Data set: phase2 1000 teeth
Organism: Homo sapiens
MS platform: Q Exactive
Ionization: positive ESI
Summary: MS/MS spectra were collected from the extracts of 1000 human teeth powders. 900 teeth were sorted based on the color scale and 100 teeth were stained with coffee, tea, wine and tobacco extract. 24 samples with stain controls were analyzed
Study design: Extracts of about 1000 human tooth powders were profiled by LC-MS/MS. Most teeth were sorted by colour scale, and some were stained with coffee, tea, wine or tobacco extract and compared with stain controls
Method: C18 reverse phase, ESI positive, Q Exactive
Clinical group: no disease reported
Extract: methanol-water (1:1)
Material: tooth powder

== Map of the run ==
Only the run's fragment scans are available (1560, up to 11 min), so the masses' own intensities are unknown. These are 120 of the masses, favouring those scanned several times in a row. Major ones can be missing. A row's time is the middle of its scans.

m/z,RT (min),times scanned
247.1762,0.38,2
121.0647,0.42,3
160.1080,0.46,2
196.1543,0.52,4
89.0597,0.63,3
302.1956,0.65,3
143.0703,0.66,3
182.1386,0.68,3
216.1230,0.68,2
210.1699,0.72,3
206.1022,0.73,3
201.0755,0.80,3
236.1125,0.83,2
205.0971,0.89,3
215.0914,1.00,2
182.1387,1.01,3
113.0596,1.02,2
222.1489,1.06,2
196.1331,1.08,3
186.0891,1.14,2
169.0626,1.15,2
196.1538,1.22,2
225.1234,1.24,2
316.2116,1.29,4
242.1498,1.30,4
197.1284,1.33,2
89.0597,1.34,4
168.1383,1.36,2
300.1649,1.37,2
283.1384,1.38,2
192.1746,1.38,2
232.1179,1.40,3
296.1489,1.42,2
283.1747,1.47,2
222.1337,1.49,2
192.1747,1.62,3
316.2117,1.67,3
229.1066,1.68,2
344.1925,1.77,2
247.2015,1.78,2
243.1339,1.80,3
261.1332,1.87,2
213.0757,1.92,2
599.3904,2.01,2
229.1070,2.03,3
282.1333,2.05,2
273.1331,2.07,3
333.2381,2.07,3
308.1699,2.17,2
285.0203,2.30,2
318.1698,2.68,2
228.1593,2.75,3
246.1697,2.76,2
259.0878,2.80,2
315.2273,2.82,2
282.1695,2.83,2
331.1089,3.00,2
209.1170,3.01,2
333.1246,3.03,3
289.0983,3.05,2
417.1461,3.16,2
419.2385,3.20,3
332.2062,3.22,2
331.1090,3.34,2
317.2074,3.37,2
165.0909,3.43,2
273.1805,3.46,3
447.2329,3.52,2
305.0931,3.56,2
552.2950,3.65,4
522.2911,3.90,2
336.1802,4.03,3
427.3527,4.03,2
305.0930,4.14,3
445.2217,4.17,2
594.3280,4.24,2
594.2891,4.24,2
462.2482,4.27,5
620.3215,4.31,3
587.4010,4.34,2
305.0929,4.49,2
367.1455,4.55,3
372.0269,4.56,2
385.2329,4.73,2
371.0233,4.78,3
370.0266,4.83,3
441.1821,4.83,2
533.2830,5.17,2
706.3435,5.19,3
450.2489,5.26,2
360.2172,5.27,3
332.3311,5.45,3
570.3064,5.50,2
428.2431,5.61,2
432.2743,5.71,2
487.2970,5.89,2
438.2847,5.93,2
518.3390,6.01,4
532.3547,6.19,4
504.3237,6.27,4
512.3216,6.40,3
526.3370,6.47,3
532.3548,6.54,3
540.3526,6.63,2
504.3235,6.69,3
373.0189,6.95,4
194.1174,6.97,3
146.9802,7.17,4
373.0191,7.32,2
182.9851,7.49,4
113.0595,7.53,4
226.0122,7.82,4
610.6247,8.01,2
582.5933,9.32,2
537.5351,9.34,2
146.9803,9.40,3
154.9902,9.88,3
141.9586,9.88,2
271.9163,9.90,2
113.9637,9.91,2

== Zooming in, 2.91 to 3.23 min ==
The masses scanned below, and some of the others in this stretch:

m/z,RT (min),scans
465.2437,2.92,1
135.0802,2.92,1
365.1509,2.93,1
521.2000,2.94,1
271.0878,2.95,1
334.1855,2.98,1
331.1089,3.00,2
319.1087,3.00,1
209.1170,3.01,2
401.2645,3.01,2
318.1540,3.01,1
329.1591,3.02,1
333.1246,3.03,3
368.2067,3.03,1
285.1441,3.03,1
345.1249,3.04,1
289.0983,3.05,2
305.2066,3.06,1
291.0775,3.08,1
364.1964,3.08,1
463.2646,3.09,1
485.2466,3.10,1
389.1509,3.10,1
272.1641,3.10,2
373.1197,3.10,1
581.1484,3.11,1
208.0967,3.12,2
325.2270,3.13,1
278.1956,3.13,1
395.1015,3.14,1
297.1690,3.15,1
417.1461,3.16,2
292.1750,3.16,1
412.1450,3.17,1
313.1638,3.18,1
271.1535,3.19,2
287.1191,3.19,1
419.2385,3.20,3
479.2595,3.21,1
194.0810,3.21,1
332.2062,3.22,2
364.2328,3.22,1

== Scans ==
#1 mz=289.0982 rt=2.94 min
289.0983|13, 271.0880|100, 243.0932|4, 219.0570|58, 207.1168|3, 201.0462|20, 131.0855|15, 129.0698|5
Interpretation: C16H18O3P+; most likely C16H17O3P as [M+H]+. No structure assigned. (p = 0.91). Likely class: Benzene and substituted derivatives.
Chance of each structure for C16H17O3P [M+H]+:
  3-diphenylphosphoryl-2-methylpropanoic acid, CC(CP(=O)(c1ccccc1)c1ccccc1)C(=O)O, p=0.17
  2-diphenylphosphorylbutanoic acid, CCC(C(=O)O)P(=O)(c1ccccc1)c1ccccc1, p=0.12
  2-diphenylphosphoryl-1-[(2S)-oxiran-2-yl]ethanol, O=P(CC(O)C1CO1)(c1ccccc1)c1ccccc1, p=0.08
  4-diphenylphosphorylbut-3-ene-1,2-diol, O=P(C=CC(O)CO)(c1ccccc1)c1ccccc1, p=0.07
  other, p=0.56
Annotated peaks:
  289.0983: C16H18O3P+ precursor
  131.0855: C10H11+
  129.0698: C10H9+

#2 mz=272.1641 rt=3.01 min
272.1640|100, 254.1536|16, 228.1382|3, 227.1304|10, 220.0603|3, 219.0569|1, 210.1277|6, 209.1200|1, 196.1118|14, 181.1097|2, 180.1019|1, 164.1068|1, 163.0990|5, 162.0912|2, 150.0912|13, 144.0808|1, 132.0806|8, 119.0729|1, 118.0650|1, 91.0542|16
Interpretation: Likely 2-[4-benzyl-N-(2-hydroxyethyl)anilino]ethanol, OCCN(CCO)c1ccc(Cc2ccccc2)cc1 (C17H21NO2, [M+H]+). (p = 0.78). Likely class: Benzene and substituted derivatives.
Chance of each structure for C17H21NO2 [M+H]+:
  2-[4-benzyl-N-(2-hydroxyethyl)anilino]ethanol, OCCN(CCO)c1ccc(Cc2ccccc2)cc1, p=0.78
  other, p=0.22
Annotated peaks:
  272.1640: C17H22NO2+ precursor
  254.1536: C17H20NO+
  228.1382: C15H18NO+
  227.1304: C15H17NO+•
  210.1277: C15H16N+
  196.1118: C14H14N+
  181.1097: C10H15NO2+•
  164.1068: C10H14NO+
  163.0990: C10H13NO+•
  162.0912: C10H12NO+
  150.0912: C9H12NO+
  132.0806: C9H10N+
  91.0542: C7H7+ benzyl/tropylium

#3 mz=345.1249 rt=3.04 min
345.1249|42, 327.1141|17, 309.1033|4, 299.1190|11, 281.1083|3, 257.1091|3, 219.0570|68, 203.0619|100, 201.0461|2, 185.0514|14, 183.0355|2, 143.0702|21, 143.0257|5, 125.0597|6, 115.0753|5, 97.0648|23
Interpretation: Precursor loses H2O to 327.1141, CH2O2 to 299.1190. Candidate ion formulas, none certain: C19H22O4P+ 0.81; C20H22ClO3+ 0.15. Assuming C19H22O4P+: fragment formulas: 327.1141 C19H20O3P+, 97.0648 C6H9O+.

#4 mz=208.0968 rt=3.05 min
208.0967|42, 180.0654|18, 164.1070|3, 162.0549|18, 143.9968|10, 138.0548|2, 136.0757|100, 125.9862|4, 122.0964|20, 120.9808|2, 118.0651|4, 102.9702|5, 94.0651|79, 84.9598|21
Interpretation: [M+H]+ of C11H13NO3; best candidate, uncertain: ethyl 4-acetamidobenzoate, CCOC(=O)c1ccc(NC(C)=O)cc1. (p = 0.69). Likely class: Benzene and substituted derivatives.
Chance of each structure for C11H13NO3 [M+H]+:
  ethyl 4-acetamidobenzoate, CCOC(=O)c1ccc(NC(C)=O)cc1, p=0.69
  other, p=0.31
Annotated peaks:
  208.0967: C11H14NO3+ precursor
  180.0654: C9H10NO3+
  162.0549: C9H8NO2+
  136.0757: C8H10NO+
  122.0964: C8H12N+
  94.0651: C6H8N+

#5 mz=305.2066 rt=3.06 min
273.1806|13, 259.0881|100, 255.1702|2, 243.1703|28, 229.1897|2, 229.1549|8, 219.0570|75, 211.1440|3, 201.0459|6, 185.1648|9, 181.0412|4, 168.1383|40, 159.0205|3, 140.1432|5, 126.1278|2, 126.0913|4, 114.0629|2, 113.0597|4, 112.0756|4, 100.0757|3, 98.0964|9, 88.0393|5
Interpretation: Best ion formula, uncertain: C14H29N2O5+. This scan alone may not settle the call. Some main peaks are unassigned, so the spectrum may be mixed.

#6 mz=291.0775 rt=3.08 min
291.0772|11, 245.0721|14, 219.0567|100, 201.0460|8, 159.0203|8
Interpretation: Precursor loses CH2O2 to 245.0721. Candidate ion formulas, none certain: C15H16O4P+ 0.87; C16H16ClO3+ 0.09. If right, neutral C15H15O4P, [M+H]+.

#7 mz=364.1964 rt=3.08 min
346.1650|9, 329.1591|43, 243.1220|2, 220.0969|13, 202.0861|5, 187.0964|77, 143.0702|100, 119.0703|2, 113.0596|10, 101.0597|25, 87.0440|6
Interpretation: C16H30NO8+; most likely C16H26O8 as [M+NH4]+. No structure assigned. (p = 0.95).
Chance of each structure for C16H26O8 [M+NH4]+:
  C=C(C)C(=O)OCC(O)COCCOCC(O)COC(=O)C(=C)C, p=0.18
  C=C(C)C(=O)COC(O)COCCOCC(O)COC(=O)C(=C)C, p=0.05
  CC=CC(=O)OCC(O)COCCOCC(O)COC(=O)C=CC, p=0.04
  other, p=0.73
Annotated peaks:
  329.1591: C16H25O7+
  187.0964: C9H15O4+
  143.0702: C7H11O3+
  113.0596: C6H9O2+
  101.0597: C5H9O2+
  87.0440: C4H7O2+

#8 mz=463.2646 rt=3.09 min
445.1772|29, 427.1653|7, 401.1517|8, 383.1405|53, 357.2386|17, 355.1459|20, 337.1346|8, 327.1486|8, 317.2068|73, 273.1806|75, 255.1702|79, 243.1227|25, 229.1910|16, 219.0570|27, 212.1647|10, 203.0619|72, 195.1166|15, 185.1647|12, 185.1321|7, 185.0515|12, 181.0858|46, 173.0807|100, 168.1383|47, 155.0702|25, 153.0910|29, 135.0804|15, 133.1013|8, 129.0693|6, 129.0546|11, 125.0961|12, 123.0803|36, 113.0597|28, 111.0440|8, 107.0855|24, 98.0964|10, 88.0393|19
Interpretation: C21H39N2O9+; most likely C21H38N2O9 as [M+H]+. No structure assigned. This scan alone may not settle the call. (p = 0.85).
Annotated peaks:
  357.2386: C18H33N2O5+
  317.2068: C15H29N2O5+
  273.1806: C13H25N2O4+
  255.1702: C13H23N2O3+
  243.1227: C12H19O5+
  229.1910: C12H25N2O2+
  212.1647: C12H22NO2+
  195.1166: C15H15+
  185.1647: C10H21N2O+
  185.1321: C14H17+
  181.0858: C10H13O3+
  173.0807: C8H13O4+
  168.1383: C10H18NO+
  155.0702: C8H11O3+
  153.0910: C9H13O2+
  135.0804: C9H11O+
  133.1013: C10H13+
  129.0693: C10H9+
  129.0546: C6H9O3+
  125.0961: C8H13O+
  123.0803: C8H11O+
  113.0597: C6H9O2+
  111.0440: C6H7O2+
  107.0855: C8H11+
  98.0964: C6H12N+
  88.0393: C3H6NO2+

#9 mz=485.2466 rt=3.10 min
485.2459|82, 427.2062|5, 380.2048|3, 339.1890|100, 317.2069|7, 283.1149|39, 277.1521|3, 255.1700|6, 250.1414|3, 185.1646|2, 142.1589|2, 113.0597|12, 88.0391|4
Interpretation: Elutes with scan 8, and the two masses fit one molecule, C21H38N2O9, as [M+H]+ there and [M+Na]+ here. That would make the ion C21H38N2NaO9+.
Annotated peaks:
  485.2459: C21H38N2NaO9+ precursor
  339.1890: C15H28N2NaO5+
  317.2069: C15H29N2O5+
  283.1149: C12H20NaO6+
  255.1700: C13H23N2O3+
  113.0597: C6H9O2+
  88.0391: C3H6NO2+

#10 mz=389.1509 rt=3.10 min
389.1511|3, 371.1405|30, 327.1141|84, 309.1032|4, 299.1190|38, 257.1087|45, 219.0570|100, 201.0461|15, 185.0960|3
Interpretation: Best ion formula, uncertain: C21H26O5P+. (p = 0.61).
Annotated peaks:
  389.1511: C21H26O5P+ precursor
  371.1405: C21H24O4P+
  327.1141: C19H20O3P+

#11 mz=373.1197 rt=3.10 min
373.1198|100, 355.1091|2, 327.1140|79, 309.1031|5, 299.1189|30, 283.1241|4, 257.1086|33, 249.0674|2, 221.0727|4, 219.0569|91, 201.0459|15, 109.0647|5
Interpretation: Precursor loses CH2O2 to 327.1140, C2H2O3 to 299.1189. Candidate ion formulas, none certain: C20H22O5P+ 0.73; C21H22ClO4+ 0.26. Assuming C20H22O5P+: fragment formulas: 327.1140 C19H20O3P+, 109.0647 C7H9O+.

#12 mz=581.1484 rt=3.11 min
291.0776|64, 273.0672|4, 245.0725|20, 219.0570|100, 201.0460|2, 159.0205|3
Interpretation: Possibly a dimer of the ion at 291.0776. Candidate ion formulas, none certain: C30H31O8P2+ 0.38.

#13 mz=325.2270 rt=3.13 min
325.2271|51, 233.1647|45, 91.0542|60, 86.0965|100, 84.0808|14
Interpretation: Level 2: Denatonium | C21H29N2O | [M]+ | CC[N+](CC)(CC(=O)Nc1c(C)cccc1C)Cc1ccccc1. Belongs to Organic acids and derivatives > Carboxylic acids and derivatives.
Annotated peaks:
  325.2271: C21H29N2O+ precursor
  233.1647: C14H21N2O+
  91.0542: C7H7+ benzyl/tropylium
  86.0965: C5H12N+
  84.0808: C5H10N+

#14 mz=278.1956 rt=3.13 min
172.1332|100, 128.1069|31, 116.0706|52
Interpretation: C13H28NO5+; most likely C13H27NO5 as [M+H]+. No structure assigned. (p = 1.00).
Annotated peaks:
  172.1332: C9H18NO2+
  128.1069: C7H14NO+
  116.0706: C5H10NO2+

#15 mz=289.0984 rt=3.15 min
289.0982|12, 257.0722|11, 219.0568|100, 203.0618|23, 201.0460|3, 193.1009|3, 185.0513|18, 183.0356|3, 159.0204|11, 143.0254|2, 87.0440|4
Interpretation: Best ion formula, uncertain: C16H18O3P+. This scan alone may not settle the call. (p = 0.70).
Chance of each structure for C16H17O3P [M+H]+:
  3-diphenylphosphoryl-2-methylpropanoic acid, CC(CP(=O)(c1ccccc1)c1ccccc1)C(=O)O, p=0.11
  2-diphenylphosphorylbutanoic acid, CCC(C(=O)O)P(=O)(c1ccccc1)c1ccccc1, p=0.08
  2-diphenylphosphoryl-1-[(2S)-oxiran-2-yl]ethanol, O=P(CC(O)C1CO1)(c1ccccc1)c1ccccc1, p=0.05
  4-diphenylphosphorylbut-3-ene-1,2-diol, O=P(C=CC(O)CO)(c1ccccc1)c1ccccc1, p=0.04
  other, p=0.72
Annotated peaks:
  289.0982: C16H18O3P+ precursor
  159.0204: C6H8O3P+

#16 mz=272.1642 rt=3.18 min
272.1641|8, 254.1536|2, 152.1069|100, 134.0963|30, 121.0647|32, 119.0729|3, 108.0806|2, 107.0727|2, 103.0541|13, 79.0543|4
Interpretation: C17H22NO2+; most likely C17H21NO2 as [M+H]+. No structure assigned. (p = 0.99). Likely class: Organonitrogen compounds.
Chance of each structure for C17H21NO2 [M+H]+:
  Cc1ccc(N(CCO)C(CO)c2ccccc2)cc1 (in silico), p=0.16
  other, p=0.84
Annotated peaks:
  272.1641: C17H22NO2+ precursor
  152.1069: C9H14NO+
  134.0963: C9H12N+
  121.0647: C8H9O+
  103.0541: C8H7+
  79.0543: C6H7+

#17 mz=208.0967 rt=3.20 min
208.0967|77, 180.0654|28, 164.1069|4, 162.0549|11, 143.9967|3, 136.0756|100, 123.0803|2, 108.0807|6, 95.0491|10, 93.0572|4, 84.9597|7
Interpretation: C11H14NO3+; most likely C11H13NO3 as [M+H]+. No structure assigned. (p = 0.75).
Chance of each structure for C11H13NO3 [M+H]+:
  ethyl 4-[formyl(methyl)amino]benzoate, CCOC(=O)c1ccc(N(C)C=O)cc1, p=0.29
  ethyl N-(4-formylphenyl)-N-methylcarbamate, CCOC(=O)N(C)c1ccc(C=O)cc1, p=0.04
  other, p=0.67
Annotated peaks:
  208.0967: C11H14NO3+ precursor
  180.0654: C9H10NO3+
  164.1069: C10H14NO+
  162.0549: C9H8NO2+
  136.0756: C8H10NO+
  108.0807: C7H10N+
  95.0491: C6H7O+

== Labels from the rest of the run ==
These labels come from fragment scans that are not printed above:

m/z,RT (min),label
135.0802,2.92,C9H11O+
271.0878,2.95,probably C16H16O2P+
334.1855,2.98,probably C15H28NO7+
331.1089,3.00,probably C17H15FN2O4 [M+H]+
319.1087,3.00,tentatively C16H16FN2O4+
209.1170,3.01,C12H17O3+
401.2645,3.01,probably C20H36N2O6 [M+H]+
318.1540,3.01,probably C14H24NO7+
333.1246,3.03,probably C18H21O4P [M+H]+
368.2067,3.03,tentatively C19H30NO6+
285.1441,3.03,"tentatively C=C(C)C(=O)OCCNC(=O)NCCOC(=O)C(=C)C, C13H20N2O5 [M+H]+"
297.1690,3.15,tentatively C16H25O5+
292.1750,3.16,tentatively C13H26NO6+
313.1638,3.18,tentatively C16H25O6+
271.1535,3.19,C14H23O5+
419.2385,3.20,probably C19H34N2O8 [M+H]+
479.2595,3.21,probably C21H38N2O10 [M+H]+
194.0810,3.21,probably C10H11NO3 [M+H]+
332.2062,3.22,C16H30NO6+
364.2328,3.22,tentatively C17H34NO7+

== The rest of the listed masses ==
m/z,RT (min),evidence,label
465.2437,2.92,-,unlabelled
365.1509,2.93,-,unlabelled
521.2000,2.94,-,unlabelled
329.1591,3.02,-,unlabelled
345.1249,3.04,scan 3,unlabelled
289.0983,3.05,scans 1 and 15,probably C16H17O3P [M+H]+
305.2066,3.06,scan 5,tentatively C14H29N2O5+ (the spectrum may be mixed)
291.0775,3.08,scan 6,unlabelled
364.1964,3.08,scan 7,probably C16H26O8 [M+NH4]+
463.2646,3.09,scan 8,probably C21H38N2O9 [M+H]+
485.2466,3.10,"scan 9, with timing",probably [M+Na]+ of the molecule that gives 463.2646 (C21H38N2O9)
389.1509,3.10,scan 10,tentatively C21H26O5P+
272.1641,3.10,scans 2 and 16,"likely 2-[4-benzyl-N-(2-hydroxyethyl)anilino]ethanol, C17H21NO2 [M+H]+"
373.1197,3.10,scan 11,unlabelled
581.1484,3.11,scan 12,unlabelled
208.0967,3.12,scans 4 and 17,"tentatively ethyl 4-acetamidobenzoate, C11H13NO3 [M+H]+"
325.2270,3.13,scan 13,"putatively Denatonium, C21H29N2O [M]+, usually a lab contaminant"
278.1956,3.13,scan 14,probably C13H27NO5 [M+H]+
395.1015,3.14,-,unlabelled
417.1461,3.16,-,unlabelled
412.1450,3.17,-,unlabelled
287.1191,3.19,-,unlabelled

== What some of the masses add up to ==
- At 3.09 min, 2 masses probably come from one molecule, C21H38N2O9: 463.2646 [M+H]+ and 485.2466 [M+Na]+.